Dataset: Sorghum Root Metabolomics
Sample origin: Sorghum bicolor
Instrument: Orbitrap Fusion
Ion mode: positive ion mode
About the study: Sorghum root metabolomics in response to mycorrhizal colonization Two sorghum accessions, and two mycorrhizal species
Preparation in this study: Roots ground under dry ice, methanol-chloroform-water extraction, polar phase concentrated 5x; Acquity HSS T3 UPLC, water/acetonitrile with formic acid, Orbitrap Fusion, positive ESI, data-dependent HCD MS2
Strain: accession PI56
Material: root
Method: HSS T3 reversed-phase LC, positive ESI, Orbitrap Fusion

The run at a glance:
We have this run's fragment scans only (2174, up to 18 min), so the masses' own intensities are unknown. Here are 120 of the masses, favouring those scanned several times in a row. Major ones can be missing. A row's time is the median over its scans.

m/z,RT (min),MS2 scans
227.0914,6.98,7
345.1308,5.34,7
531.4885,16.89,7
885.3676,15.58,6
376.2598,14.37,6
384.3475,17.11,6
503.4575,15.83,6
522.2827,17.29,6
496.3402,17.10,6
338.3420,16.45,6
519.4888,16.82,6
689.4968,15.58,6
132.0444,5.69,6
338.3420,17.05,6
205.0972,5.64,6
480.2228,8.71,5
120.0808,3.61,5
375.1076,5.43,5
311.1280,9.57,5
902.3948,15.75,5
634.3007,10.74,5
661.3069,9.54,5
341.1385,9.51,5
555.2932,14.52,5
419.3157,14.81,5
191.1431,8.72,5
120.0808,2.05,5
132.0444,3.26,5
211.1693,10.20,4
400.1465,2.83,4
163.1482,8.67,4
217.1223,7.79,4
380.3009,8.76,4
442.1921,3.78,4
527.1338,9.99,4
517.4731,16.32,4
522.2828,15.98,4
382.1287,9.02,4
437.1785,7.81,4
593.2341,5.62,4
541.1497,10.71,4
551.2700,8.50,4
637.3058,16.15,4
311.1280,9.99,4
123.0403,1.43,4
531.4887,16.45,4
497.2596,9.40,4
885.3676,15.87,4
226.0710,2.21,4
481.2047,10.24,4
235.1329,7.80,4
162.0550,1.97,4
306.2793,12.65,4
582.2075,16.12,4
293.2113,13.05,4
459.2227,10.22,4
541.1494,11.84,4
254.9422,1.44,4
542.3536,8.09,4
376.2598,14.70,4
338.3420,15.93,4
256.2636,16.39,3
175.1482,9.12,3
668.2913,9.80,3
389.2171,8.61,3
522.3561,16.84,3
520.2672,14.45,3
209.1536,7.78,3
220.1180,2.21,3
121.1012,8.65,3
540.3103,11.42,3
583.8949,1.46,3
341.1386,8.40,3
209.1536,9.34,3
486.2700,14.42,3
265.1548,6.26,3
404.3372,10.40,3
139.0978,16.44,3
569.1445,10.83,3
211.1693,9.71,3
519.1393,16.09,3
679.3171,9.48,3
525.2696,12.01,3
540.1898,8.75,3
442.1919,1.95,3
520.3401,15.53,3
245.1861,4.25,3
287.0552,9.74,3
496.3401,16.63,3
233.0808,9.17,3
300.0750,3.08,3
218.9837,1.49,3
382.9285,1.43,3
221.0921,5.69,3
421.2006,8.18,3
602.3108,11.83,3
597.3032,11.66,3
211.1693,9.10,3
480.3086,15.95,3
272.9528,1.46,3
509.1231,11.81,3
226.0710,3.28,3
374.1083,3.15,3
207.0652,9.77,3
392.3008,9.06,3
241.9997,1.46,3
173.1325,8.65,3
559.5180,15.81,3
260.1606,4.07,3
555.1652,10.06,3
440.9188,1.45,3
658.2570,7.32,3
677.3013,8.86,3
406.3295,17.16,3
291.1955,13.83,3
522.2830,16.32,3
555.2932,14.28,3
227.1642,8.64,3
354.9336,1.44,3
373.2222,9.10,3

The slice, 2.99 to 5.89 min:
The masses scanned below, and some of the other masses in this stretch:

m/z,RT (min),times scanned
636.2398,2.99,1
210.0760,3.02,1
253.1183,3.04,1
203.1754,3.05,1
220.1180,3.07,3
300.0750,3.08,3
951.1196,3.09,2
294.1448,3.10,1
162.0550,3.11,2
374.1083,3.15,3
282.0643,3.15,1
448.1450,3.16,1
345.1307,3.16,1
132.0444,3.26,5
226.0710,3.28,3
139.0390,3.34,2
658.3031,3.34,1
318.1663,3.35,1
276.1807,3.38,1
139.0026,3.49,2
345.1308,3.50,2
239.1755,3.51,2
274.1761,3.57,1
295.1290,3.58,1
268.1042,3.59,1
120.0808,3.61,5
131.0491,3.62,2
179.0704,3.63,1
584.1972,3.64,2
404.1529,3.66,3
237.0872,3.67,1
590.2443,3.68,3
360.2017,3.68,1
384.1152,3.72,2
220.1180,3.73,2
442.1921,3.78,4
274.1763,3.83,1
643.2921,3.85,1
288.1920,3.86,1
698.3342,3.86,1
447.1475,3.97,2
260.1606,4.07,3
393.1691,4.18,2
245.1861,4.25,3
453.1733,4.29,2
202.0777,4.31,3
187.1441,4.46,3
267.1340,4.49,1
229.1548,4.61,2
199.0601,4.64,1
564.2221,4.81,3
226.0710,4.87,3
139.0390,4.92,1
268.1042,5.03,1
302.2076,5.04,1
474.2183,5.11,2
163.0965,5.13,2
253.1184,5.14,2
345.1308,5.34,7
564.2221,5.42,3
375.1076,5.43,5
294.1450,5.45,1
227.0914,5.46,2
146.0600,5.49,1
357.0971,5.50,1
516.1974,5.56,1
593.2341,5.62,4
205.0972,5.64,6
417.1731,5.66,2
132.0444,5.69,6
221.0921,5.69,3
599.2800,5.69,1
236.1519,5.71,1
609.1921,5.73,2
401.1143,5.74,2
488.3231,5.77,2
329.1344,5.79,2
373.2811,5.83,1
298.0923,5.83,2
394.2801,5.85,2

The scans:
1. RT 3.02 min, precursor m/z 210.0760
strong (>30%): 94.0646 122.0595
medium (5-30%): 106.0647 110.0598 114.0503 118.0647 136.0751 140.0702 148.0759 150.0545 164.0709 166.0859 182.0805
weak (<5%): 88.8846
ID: C10H12NO4+; most likely C10H11NO4 as [M+H]+. No structure assigned.
Assigned peaks:
- 94.0646 C6H8N+ (C4H4O4 lost)
- 106.0647 C7H8N+ (C3H4O4 lost)
- 110.0598 C6H8NO+ (C4H4O3 lost)
- 118.0647 C8H8N+ (C2H4O4 lost)
- 122.0595 C7H8NO+ (C3H4O3 lost)
- 136.0751 C8H10NO+ (C2H2O3 lost)
- 140.0702 C7H10NO2+ (C3H2O2 lost)
- 148.0759 C9H10NO+ (CH2O3 lost)
- 150.0545 C8H8NO2+ (C2H4O2 lost)
- 164.0709 C9H10NO2+ (CH2O2 lost)
- 166.0859 C9H12NO2+ (CO2 lost)
- 182.0805 C9H12NO3+ (CO lost)

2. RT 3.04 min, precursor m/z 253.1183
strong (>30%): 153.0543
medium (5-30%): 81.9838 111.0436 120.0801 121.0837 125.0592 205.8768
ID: The ion is C12H17N2O4+.
Assigned peaks:
- 111.0436 C6H7O2+ (C6H10N2O2 lost)
- 120.0801 C8H10N+ (C4H7NO4 lost)
- 125.0592 C7H9O2+ (C5H8N2O2 lost)
- 153.0543 C8H9O3+ (C4H8N2O lost)

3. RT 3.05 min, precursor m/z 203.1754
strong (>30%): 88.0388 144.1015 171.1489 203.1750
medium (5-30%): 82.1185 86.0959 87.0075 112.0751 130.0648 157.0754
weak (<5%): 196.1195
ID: The ion is C10H23N2O2+.
Assigned peaks:
- 86.0959 C5H12N+ (C5H11NO2 lost)
- 88.0388 C3H6NO2+ (C7H17N lost)
- 144.1015 C7H14NO2+ (C3H9N lost)
- 171.1489 C9H19N2O+ (CH4O lost)
- 203.1750 precursor

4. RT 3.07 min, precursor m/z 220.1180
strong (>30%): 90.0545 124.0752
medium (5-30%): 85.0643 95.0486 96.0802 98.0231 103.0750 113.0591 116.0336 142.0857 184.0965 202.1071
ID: C9H18NO5+; most likely C9H17NO5 as [M+H]+. No structure assigned.
Chance of each structure for C9H17NO5 [M+H]+:
- 0.42 pantothenic acid, CC(C)(CO)C(O)C(=O)NCCC(=O)O
- 0.58 not listed
Assigned peaks:
- 85.0643 C5H9O+ (C4H9NO4 lost)
- 90.0545 C3H8NO2+ (C6H10O3 lost)
- 95.0486 C6H7O+
- 96.0802 C6H10N+ (C3H8O5 lost)
- 98.0231 C4H4NO2+
- 103.0750 C5H11O2+ (C4H7NO3 lost)
- 113.0591 C6H9O2+ (C3H9NO3 lost)
- 116.0336 C4H6NO3+ (C5H12O2 lost)
- 124.0752 C7H10NO+
- 142.0857 C7H12NO2+ (C2H6O3 lost)
- 184.0965 C9H14NO3+ (2 H2O lost)
- 202.1071 C9H16NO4+ (H2O lost)

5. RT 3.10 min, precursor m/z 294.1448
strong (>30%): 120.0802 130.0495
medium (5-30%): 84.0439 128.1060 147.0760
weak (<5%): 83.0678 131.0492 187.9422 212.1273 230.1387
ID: [M+H]+ of C14H19N3O4; probably Phe-Gln, NC(=O)CCC(NC(=O)C(N)Cc1ccccc1)C(=O)O or a near isomer. Class: Carboxylic acids and derivatives.
Assigned peaks:
- 84.0439 C4H6NO+
- 120.0802 C8H10N+ (C6H10N2O4 lost)
- 128.1060 C7H14NO+ (C7H6N2O3 lost)
- 130.0495 C5H8NO3+ (C9H12N2O lost)
- 131.0492 C9H7O+ (C5H13N3O3 lost)
- 147.0760 C5H11N2O3+ (C9H9NO lost)
- 212.1273 C11H18NO3+ (C3H2N2O lost)

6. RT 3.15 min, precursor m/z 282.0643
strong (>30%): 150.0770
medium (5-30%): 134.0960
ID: The ion is C9H16NO7S+. Another ion of the same compound would help confirm this.

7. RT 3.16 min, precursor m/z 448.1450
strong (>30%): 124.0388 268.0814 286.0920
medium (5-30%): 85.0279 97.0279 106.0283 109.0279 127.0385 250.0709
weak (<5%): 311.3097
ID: C18H26NO12+; most likely C18H25NO12 as [M+H]+. No structure assigned.
Chance of each structure for C18H25NO12 [M+H]+:
- 0.16 O=C(OCC1OC(OC2(CO)OC(CO)C(O)C2O)C(O)C(O)C1O)c1cccnc1 (in silico)
- 0.05 O=C(OCC1OC(OC2OC(CO)C(O)C(O)C2O)C(O)C(O)C1O)c1cccnc1 (in silico)
- 0.79 not listed
Assigned peaks:
- 85.0279 C4H5O2+
- 97.0279 C5H5O2+
- 106.0283 C6H4NO+
- 109.0279 C6H5O2+
- 124.0388 C6H6NO2+
- 127.0385 C6H7O3+
- 250.0709 C12H12NO5+ (C6H14O7 lost)
- 268.0814 C12H14NO6+ (C6H12O6 lost)
- 286.0920 C12H16NO7+ (C6H10O5 lost)

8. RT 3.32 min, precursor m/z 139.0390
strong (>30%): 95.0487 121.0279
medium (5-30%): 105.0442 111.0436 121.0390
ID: The ion is C7H7O3+.
Assigned peaks:
- 95.0487 C6H7O+ (CO2 lost)
- 111.0436 C6H7O2+ (CO lost)
- 121.0279 C7H5O2+ (H2O lost)

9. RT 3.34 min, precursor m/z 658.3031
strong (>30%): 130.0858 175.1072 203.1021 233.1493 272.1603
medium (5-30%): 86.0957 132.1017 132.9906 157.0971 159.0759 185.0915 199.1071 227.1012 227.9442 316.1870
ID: Tentative formulas, best first: C26H48N3O16+, score 0.21. Small ions: 159.0759 C6H11N2O3+, 132.1017 C6H14NO2+, 130.0858 C6H12NO2+, 86.0957 C5H12N+.

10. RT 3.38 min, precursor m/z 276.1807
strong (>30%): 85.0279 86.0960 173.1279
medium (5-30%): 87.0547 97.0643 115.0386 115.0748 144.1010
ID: CAR 6:0;O, C13H25NO5, [M+H]+; acylcarnitine by its class-specific fragments. The places of the oxygens and of any double bond are not determined.
Assigned peaks:
- 85.0279 C4H5O2+ (C9H21NO3 lost)
- 86.0960 C5H12N+ (C8H14O5 lost)
- 97.0643 C6H9O+ (C7H17NO4 lost)
- 115.0386 C5H7O3+ (C8H19NO2 lost)
- 115.0748 C6H11O2+ (C7H15NO3 lost)
- 144.1010 C7H14NO2+ (C6H12O3 lost)

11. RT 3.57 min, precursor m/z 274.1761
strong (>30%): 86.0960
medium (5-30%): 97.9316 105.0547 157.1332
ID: Ion formula probably C12H24N3O4+.
Chance of each structure for C12H23N3O4 [M+H]+:
- 0.35 Ala-Leu-Ala, CC(C)CC(NC(=O)C(C)N)C(=O)NC(C)C(=O)O
- 0.09 Leu-Ala-Ala, CC(C)CC(N)C(=O)NC(C)C(=O)NC(C)C(=O)O
- 0.04 Ala-Ile-Ala, CCC(C)C(NC(=O)C(C)N)C(=O)NC(C)C(=O)O
- 0.52 not listed
Assigned peaks:
- 86.0960 C5H12N+ (C7H12N2O4 lost)
- 105.0547 C4H9O3+ (C8H15N3O lost)
- 157.1332 C8H17N2O+ (C4H7NO3 lost)

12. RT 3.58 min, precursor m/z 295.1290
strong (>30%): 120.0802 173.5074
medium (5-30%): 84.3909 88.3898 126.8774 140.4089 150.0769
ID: C14H19N2O5+; most likely C14H18N2O5 as [M+H]+. No structure assigned.
Assigned peaks:
- 120.0802 C8H10N+ (C6H9NO5 lost)

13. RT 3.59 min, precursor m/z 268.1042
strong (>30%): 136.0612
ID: C10H14N5O4+; most likely C10H13N5O4 as [M+H]+. No structure assigned.
Chance of each structure for C10H13N5O4 [M+H]+:
- 0.12 2-(hydroxymethyl)-5-(2-imino-1H-purin-9-yl)oxolane-3,4-diol, N=c1nc2c(c[nH]1)ncn2C1OC(CO)C(O)C1O
- 0.08 Adenosine, Nc1ncnc2c1ncn2C1OC(CO)C(O)C1O
- 0.04 Nc1nncc2c1ncn2C1OC(CO)C(O)C1O
- 0.76 not listed
Assigned peaks:
- 136.0612 C5H6N5+ (C5H8O4 lost)

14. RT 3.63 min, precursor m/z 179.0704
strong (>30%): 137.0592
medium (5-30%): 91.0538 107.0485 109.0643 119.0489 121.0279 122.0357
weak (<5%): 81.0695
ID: The ion is C10H11O3+. Possibly formed in the source.
Assigned peaks:
- 81.0695 C6H9+ (C4H2O3 lost)
- 91.0538 C7H7+ (C3H4O3 lost)
- 107.0485 C7H7O+ (C3H4O2 lost)
- 109.0643 C7H9O+ (C3H2O2 lost)
- 119.0489 C8H7O+ (C2H4O2 lost)
- 121.0279 C7H5O2+ (C3H6O lost)
- 137.0592 C8H9O2+ (C2H2O lost)

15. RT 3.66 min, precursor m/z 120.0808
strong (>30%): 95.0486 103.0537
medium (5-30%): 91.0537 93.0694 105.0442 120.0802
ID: The ion is C8H10N+.
Assigned peaks:
- 91.0537 C7H7+ (CH3N lost)
- 93.0694 C7H9+ (HCN lost)
- 103.0537 C8H7+ (NH3 lost)
- 120.0802 precursor

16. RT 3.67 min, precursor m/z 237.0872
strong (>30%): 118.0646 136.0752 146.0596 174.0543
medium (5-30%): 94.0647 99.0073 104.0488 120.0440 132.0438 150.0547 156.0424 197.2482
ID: Level 3: C11H12N2O4 | [M+H]+ | Formylkynurenine or isomer | NC(CC(=O)c1ccccc1NC=O)C(=O)O.
Assigned peaks:
- 94.0647 C6H8N+ (C5H5NO4 lost)
- 99.0073 C4H3O3+ (C7H10N2O lost)
- 104.0488 C7H6N+ (C4H7NO4 lost)
- 118.0646 C8H8N+ (C3H5NO4 lost)
- 120.0440 C7H6NO+ (C4H7NO3 lost)
- 132.0438 C8H6NO+ (C3H7NO3 lost)
- 136.0752 C8H10NO+ (C3H3NO3 lost)
- 146.0596 C9H8NO+ (C2H5NO3 lost)
- 150.0547 C8H8NO2+ (C3H5NO2 lost)
- 174.0543 C10H8NO2+ (CH5NO2 lost)

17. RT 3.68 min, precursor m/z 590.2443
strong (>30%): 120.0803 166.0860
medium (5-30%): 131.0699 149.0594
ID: The ion is C26H40NO14+.
Assigned peaks:
- 120.0803 C8H10N+
- 131.0699 C6H11O3+
- 149.0594 C9H9O2+
- 166.0860 C9H12NO2+

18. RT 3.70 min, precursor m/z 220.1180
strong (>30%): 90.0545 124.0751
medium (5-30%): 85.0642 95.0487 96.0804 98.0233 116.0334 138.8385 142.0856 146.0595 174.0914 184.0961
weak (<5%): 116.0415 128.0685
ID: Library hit: pantothenic acid; C9H17NO5; [M+H]+; CC(C)(CO)C(O)C(=O)NCCC(=O)O. No standard was run, so an isomer is possible.
Assigned peaks:
- 85.0642 C5H9O+ (C4H9NO4 lost)
- 90.0545 C3H8NO2+ (C6H10O3 lost)
- 95.0487 C6H7O+
- 98.0233 C4H4NO2+
- 116.0334 C4H6NO3+ (piece *C(=O)NCCC(=O)O)
- 124.0751 C7H10NO+
- 142.0856 C7H12NO2+ (C2H6O3 lost)
- 184.0961 C9H14NO3+ (2 H2O lost)

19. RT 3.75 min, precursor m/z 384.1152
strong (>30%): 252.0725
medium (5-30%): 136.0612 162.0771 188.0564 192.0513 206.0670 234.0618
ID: S-N6-succinyladenosine, C14H17N5O8, [M+H]+, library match (level 2). SMILES O=C(O)CC(Nc1ncnc2c1ncn2C1OC(CO)C(O)C1O)C(=O)O.
Assigned peaks:
- 136.0612 C5H6N5+ protonated adenine
- 162.0771 C7H8N5+
- 188.0564 C8H6N5O+ (C6H12O7 lost)
- 192.0513 C7H6N5O2+ (C7H12O6 lost)
- 206.0670 C8H8N5O2+ (C6H10O6 lost)
- 234.0618 C9H8N5O3+ (C5H10O5 lost)
- 252.0725 C9H10N5O4+ (piece *n1cnc2c(NC(CC(=O)O)C(=O)O)ncnc21)

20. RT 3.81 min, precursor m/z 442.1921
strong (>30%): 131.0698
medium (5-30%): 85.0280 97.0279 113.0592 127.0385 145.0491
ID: C17H32NO12+; most likely C17H28O12 as [M+NH4]+. No structure assigned.
Assigned peaks:
- 85.0280 C4H5O2+
- 97.0279 C5H5O2+
- 113.0592 C6H9O2+
- 127.0385 C6H7O3+
- 131.0698 C6H11O3+
- 145.0491 C6H9O4+

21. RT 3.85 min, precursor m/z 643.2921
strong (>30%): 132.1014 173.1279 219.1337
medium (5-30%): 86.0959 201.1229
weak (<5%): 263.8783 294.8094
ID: Tentative formulas, best first: C26H47N2O16+, score 0.38. Small ions: 173.1279 C8H17N2O2+, 132.1014 C6H14NO2+, 86.0959 C5H12N+.

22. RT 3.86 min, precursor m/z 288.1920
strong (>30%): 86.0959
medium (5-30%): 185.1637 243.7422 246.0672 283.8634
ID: C13H26N3O4+; most likely C13H25N3O4 as [M+H]+. No structure assigned.
Assigned peaks:
- 86.0959 C5H12N+
- 185.1637 C10H21N2O+ (C3H5NO3 lost)

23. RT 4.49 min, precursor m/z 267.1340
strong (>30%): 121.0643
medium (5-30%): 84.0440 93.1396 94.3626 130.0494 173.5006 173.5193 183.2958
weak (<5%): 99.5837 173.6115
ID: C13H19N2O4+; most likely C13H18N2O4 as [M+H]+. No structure assigned.
Chance of each structure for C13H18N2O4 [M+H]+:
- 0.56 gamma-glutamyltyramine, NC(CCC(=O)NCCc1ccc(O)cc1)C(=O)O
- 0.44 not listed
Assigned peaks:
- 84.0440 C4H6NO+ (C9H13NO3 lost)
- 121.0643 C8H9O+ (C5H10N2O3 lost)
- 130.0494 C5H8NO3+ (C8H11NO lost)

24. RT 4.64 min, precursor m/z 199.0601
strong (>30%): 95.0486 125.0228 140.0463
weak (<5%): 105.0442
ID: C9H10O5, [M+H]+: Syringic acid or an isomer (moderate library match). COc1cc(C(=O)O)cc(OC)c1O.
Assigned peaks:
- 95.0486 C6H7O+ (C3H4O4 lost)
- 125.0228 C6H5O3+ (C3H6O2 lost)
- 140.0463 C7H8O3+•

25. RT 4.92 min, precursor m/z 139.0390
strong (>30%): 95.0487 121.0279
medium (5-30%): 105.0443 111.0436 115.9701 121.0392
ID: The ion is C7H7O3+. Possibly formed in the source.
Assigned peaks:
- 95.0487 C6H7O+ (CO2 lost)
- 111.0436 C6H7O2+ (CO lost)
- 121.0279 C7H5O2+ (H2O lost)

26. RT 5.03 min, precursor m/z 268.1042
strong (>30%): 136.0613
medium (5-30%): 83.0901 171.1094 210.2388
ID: C10H14N5O4+; most likely C10H13N5O4 as [M+H]+. No structure assigned.
Chance of each structure for C10H13N5O4 [M+H]+:
- 0.12 2-(hydroxymethyl)-5-(2-imino-1H-purin-9-yl)oxolane-3,4-diol, N=c1nc2c(c[nH]1)ncn2C1OC(CO)C(O)C1O
- 0.05 Adenosine, Nc1ncnc2c1ncn2C1OC(CO)C(O)C1O
- 0.05 2-(6-aminopurin-9-yl)oxane-3,4,5-triol, Nc1ncnc2c1ncn2C1OCC(O)C(O)C1O
- 0.78 not listed
Assigned peaks:
- 136.0613 C5H6N5+ (C5H8O4 lost)

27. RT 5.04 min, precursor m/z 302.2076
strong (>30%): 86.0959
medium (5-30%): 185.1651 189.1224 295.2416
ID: C14H28N3O4+; most likely C14H27N3O4 as [M+H]+. No structure assigned.
Chance of each structure for C14H27N3O4 [M+H]+:
- 0.28 CC(C)CC(N)C(=O)NCC(=O)NC(CC(C)C)C(=O)O
- 0.09 Leu-Val-Ala, CC(C)CC(N)C(=O)NC(C(=O)NC(C)C(=O)O)C(C)C
- 0.04 Ile-Leu-Gly, CCC(C)C(N)C(=O)NC(CC(C)C)C(=O)NCC(=O)O
- 0.04 Ile-Ile-Gly, CCC(C)C(N)C(=O)NC(C(=O)NCC(=O)O)C(C)CC
- 0.55 not listed
Assigned peaks:
- 86.0959 C5H12N+
- 185.1651 C10H21N2O+ (C4H7NO3 lost)
- 189.1224 C8H17N2O3+ (C6H11NO lost)

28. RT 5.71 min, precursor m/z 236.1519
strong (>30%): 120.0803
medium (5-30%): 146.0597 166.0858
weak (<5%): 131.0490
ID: Small ions: 166.0858 C9H12NO2+.

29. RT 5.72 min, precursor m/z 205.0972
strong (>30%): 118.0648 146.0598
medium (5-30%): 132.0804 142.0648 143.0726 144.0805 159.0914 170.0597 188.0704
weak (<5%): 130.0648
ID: Tryptophan, C11H12N2O2, [M+H]+, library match (level 2). SMILES NC(Cc1c[nH]c2ccccc12)C(=O)O.
Assigned peaks:
- 118.0648 C8H8N+ (piece *c1c[nH]c2ccccc12)
- 130.0648 C9H8N+ indolylmethyl (quinolinium)
- 132.0804 C9H10N+ (piece *Cc1c[nH]c2ccccc12)
- 142.0648 C10H8N+ (CH5NO2 lost)
- 143.0726 C10H9N+•
- 144.0805 C10H10N+ (CH3NO2 lost)
- 146.0598 C9H8NO+ (C2H5NO lost)
- 159.0914 C10H11N2+ tryptophan immonium
- 170.0597 C11H8NO+ (H2O + NH3 lost)
- 188.0704 C11H10NO2+ (NH3 lost)

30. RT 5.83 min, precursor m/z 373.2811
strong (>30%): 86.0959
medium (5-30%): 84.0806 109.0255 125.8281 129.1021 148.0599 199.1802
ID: [M+H]+ of C18H36N4O4; probably isoleucylisoleucyllysine, CCC(C)C(N)C(=O)NC(C(=O)NC(CCCCN)C(=O)O)C(C)CC or a near isomer.
Assigned peaks:
- 84.0806 C5H10N+
- 86.0959 C5H12N+
- 129.1021 C6H13N2O+
- 148.0599 C5H10NO4+
- 199.1802 C11H23N2O+ (C7H14N2O3 lost)

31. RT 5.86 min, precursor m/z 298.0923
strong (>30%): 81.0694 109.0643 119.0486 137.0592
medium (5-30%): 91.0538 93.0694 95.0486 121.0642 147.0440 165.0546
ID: The ion is C13H16NO7+.
Assigned peaks:
- 81.0694 C6H9+
- 91.0538 C7H7+
- 93.0694 C7H9+
- 95.0486 C6H7O+
- 109.0643 C7H9O+ (C6H7NO6 lost)
- 119.0486 C8H7O+ (C5H9NO6 lost)
- 121.0642 C8H9O+ (C5H7NO6 lost)
- 137.0592 C8H9O2+ (C5H7NO5 lost)
- 147.0440 C9H7O2+ (C4H9NO5 lost)
- 165.0546 C9H9O3+ (C4H7NO4 lost)

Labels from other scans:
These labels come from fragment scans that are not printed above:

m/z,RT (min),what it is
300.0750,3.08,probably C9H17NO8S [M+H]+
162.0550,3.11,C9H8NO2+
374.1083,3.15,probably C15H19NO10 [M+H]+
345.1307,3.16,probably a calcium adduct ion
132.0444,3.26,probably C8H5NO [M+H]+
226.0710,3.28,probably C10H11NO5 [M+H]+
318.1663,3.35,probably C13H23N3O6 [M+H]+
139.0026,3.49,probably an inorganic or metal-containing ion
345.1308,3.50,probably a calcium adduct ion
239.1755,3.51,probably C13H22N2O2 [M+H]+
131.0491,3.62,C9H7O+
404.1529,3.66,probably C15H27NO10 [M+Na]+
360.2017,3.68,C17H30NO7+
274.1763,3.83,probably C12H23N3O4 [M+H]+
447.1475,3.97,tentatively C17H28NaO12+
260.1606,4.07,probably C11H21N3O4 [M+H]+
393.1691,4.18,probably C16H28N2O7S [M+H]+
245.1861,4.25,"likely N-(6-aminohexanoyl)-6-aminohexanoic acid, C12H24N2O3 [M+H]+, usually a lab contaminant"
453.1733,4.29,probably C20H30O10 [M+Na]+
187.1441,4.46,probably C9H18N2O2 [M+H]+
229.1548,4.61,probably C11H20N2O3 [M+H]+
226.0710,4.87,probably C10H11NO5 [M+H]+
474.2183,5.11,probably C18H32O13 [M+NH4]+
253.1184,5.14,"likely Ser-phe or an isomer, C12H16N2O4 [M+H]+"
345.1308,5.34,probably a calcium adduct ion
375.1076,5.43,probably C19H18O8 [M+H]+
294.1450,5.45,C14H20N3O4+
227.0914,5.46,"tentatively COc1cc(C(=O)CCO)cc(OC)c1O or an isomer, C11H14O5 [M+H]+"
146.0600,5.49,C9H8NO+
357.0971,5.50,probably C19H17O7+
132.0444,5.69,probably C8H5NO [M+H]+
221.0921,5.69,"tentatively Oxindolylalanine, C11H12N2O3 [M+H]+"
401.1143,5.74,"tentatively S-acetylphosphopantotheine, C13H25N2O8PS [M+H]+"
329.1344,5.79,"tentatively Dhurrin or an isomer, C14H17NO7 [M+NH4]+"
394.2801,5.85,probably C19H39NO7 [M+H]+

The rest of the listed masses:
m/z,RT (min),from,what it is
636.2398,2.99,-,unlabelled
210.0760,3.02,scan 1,probably C10H11NO4 [M+H]+
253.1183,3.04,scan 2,C12H17N2O4+
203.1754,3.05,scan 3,C10H23N2O2+
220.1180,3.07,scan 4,probably C9H17NO5 [M+H]+
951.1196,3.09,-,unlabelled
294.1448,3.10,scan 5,"likely Phe-Gln or an isomer, C14H19N3O4 [M+H]+"
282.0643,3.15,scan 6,probably C9H16NO7S+
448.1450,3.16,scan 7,probably C18H25NO12 [M+H]+
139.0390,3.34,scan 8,C7H7O3+
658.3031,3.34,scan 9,unlabelled
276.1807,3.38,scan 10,"CAR 6:0;O, C13H25NO5 [M+H]+"
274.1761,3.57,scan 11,tentatively C12H24N3O4+
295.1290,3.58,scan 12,probably C14H18N2O5 [M+H]+
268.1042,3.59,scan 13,probably C10H13N5O4 [M+H]+
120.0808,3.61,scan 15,C8H10N+
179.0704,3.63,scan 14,C10H11O3+
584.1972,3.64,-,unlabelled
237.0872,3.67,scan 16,"tentatively Formylkynurenine or an isomer, C11H12N2O4 [M+H]+"
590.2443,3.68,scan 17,C26H40NO14+
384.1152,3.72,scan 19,"putatively S-N6-succinyladenosine, C14H17N5O8 [M+H]+"
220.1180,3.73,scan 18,"putatively pantothenic acid, C9H17NO5 [M+H]+"
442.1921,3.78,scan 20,probably C17H28O12 [M+NH4]+
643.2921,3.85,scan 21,unlabelled
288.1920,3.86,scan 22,probably C13H25N3O4 [M+H]+
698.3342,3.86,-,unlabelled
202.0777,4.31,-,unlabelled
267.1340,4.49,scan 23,probably C13H18N2O4 [M+H]+
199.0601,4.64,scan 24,"tentatively Syringic acid or an isomer, C9H10O5 [M+H]+"
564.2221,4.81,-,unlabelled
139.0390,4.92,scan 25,C7H7O3+
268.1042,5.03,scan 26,probably C10H13N5O4 [M+H]+
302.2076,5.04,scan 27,probably C14H27N3O4 [M+H]+
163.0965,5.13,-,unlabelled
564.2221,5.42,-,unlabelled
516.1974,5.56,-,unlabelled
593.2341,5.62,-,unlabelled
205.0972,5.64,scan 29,"putatively Tryptophan, C11H12N2O2 [M+H]+"
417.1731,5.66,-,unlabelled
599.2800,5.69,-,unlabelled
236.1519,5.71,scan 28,unlabelled
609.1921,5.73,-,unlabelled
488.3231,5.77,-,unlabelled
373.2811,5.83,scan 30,"likely isoleucylisoleucyllysine or an isomer, C18H36N4O4 [M+H]+"
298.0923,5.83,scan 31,C13H16NO7+